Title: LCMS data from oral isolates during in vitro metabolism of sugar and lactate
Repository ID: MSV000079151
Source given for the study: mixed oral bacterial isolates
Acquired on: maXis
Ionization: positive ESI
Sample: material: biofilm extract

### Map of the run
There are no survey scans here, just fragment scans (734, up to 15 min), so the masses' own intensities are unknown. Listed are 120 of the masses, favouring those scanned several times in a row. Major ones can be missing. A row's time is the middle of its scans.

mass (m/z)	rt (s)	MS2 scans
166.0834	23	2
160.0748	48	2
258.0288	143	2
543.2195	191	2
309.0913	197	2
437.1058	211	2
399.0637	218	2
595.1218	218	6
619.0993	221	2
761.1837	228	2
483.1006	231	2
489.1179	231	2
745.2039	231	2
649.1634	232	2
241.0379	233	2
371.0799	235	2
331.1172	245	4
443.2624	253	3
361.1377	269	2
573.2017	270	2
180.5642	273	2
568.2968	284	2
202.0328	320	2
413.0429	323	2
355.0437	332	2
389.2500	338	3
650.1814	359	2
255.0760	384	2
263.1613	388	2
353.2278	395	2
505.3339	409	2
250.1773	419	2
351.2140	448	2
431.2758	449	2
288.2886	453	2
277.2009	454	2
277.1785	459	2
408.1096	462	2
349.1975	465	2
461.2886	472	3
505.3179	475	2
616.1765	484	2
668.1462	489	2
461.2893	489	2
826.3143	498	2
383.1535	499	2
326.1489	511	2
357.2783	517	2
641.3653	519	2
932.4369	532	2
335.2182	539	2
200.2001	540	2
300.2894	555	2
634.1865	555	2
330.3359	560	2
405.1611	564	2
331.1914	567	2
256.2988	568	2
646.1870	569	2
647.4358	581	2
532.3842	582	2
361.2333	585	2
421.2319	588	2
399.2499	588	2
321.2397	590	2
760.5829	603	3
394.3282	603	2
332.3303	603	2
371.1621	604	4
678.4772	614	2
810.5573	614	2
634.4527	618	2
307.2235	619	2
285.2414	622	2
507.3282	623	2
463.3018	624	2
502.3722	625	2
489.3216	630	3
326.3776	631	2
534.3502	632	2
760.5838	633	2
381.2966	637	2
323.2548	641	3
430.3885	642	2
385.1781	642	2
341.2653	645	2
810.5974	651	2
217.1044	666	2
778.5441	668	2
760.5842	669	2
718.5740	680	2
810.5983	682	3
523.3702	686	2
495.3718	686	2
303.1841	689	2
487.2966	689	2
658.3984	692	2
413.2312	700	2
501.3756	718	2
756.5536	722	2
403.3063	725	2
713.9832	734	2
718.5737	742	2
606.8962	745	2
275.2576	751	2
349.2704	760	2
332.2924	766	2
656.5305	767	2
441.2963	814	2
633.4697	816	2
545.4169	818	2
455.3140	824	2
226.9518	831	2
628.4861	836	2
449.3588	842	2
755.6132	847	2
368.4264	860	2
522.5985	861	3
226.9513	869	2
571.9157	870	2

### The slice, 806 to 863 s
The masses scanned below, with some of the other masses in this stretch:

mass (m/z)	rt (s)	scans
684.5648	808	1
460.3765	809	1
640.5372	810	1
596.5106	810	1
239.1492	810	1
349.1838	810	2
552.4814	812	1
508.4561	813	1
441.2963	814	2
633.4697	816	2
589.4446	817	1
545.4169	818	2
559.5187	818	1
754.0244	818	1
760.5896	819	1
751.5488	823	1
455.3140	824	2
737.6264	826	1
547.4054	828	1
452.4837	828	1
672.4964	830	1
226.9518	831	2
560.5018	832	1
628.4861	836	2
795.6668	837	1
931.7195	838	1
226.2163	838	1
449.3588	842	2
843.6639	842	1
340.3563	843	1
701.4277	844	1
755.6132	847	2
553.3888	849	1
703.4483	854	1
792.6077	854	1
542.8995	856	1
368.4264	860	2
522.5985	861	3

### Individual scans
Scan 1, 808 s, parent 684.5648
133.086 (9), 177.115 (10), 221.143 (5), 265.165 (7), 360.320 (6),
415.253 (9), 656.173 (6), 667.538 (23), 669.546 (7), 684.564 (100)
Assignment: Ion formula probably C36H78NO10+. The call may need more than this one scan.
Peak assignments: 684.564 = C36H78NO10+ (precursor); 667.538 = C36H75O10+ loss of NH3; 415.253 = C18H39O10+; 265.165 = C12H25O6+

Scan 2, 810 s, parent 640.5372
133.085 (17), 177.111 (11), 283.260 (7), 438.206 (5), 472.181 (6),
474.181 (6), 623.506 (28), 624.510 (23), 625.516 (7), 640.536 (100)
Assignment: Ion formula probably C34H74NO9+.

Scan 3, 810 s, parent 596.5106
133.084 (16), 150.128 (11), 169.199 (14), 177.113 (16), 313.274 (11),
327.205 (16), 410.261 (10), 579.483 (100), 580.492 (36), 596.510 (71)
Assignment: Losses from the precursor: NH3 to 579.483. Low-mass fragments fit 150.128 C10H16N+.

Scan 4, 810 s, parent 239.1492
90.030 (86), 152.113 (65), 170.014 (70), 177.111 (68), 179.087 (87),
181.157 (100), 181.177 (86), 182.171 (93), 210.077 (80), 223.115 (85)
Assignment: Ion formula probably C10H23O6+. The call may need more than this one scan. Some main peaks are unassigned, so the spectrum may be mixed.

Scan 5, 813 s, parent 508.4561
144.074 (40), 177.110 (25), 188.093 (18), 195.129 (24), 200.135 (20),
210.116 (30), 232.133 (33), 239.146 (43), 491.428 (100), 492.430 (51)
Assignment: Losses from the precursor: NH3 to 491.428.

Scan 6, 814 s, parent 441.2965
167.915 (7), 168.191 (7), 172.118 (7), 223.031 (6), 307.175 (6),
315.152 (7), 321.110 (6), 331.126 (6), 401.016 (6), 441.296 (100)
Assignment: Ion formula probably C26H42NaO4+. Another ion of the same compound would help confirm this.

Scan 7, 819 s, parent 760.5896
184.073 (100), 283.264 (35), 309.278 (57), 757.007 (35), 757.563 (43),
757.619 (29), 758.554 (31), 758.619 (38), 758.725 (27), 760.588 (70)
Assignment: [M+H]+ of PC 34:1, C42H82NO8P (rule-based lipid annotation).
Peak assignments: 760.588 = C42H83NO8P+ (precursor); 309.278 = C20H37O2+; 283.264 = C18H35O2+

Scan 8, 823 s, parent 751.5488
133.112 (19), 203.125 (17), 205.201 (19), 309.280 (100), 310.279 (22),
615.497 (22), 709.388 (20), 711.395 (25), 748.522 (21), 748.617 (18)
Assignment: Unknown.

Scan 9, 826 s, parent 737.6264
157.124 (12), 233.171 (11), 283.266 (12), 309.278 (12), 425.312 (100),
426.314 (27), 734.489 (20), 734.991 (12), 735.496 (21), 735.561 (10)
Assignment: Low-mass fragments fit 157.124 C9H17O2+.

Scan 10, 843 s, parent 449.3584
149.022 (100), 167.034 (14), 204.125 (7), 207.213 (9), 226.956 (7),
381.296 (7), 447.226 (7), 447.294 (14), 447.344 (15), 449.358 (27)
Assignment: Ion formula probably C28H47O4+. The selected precursor is its M+2 isotope peak.

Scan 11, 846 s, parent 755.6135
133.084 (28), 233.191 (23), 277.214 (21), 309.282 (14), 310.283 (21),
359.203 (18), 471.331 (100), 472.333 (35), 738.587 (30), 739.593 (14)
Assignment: Losses from the precursor: NH3 to 738.587. Formula candidates: C50H79N2O3+, score 0.08.

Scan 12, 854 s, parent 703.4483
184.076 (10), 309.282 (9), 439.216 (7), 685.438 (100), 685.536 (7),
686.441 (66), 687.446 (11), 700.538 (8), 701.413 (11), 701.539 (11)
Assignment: Losses from the precursor: H2O to 685.438. Formula candidates: C46H59N2O4+, score 0.20.

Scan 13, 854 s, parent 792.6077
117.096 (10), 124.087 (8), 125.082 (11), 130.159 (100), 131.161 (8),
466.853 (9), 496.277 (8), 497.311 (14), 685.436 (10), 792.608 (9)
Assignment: Low-mass fragments fit 130.159 C8H20N+.

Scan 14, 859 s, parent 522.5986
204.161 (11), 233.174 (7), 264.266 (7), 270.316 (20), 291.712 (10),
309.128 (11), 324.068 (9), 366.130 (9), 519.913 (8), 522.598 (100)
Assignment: Ion formula probably C36H76N+.

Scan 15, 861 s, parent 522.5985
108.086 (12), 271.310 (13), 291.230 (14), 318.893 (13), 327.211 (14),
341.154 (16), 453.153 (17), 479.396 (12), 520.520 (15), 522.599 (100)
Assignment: Ion formula probably C36H76N+. A better scan would help confirm this. Some main peaks are unassigned, so the spectrum may be mixed.

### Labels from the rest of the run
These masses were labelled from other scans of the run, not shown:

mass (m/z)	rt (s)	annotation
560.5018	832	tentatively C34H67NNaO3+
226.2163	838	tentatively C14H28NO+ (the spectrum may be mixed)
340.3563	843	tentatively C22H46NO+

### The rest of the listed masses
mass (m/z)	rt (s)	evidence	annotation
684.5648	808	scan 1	tentatively C36H78NO10+, in a PEG-type series, so probably a contaminant
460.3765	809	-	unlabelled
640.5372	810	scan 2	tentatively C34H74NO9+, in a PEG-type series, so probably a contaminant
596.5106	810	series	likely an ethoxylated polymer, in a series with steps of C2H4O
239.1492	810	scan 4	tentatively C10H23O6+ (the spectrum may be mixed)
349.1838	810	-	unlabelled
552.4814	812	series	likely an ethoxylated polymer, in a series with steps of C2H4O
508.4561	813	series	likely an ethoxylated polymer, in a series with steps of C2H4O
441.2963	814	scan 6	tentatively C26H42NaO4+
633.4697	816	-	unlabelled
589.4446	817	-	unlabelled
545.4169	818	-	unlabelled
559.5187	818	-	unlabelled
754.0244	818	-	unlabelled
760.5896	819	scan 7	PC 34:1, C42H82NO8P [M+H]+
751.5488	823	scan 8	unlabelled
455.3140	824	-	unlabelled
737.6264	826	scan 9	unlabelled
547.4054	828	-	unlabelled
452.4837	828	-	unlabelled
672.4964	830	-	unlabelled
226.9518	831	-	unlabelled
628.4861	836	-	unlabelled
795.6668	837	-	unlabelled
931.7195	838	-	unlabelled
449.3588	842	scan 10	perhaps an isotope peak of C28H47O4+
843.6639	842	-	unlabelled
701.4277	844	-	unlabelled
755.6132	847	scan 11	unlabelled
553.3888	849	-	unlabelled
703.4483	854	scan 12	unlabelled
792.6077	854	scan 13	unlabelled
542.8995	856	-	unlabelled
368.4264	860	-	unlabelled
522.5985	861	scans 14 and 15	tentatively C36H76N+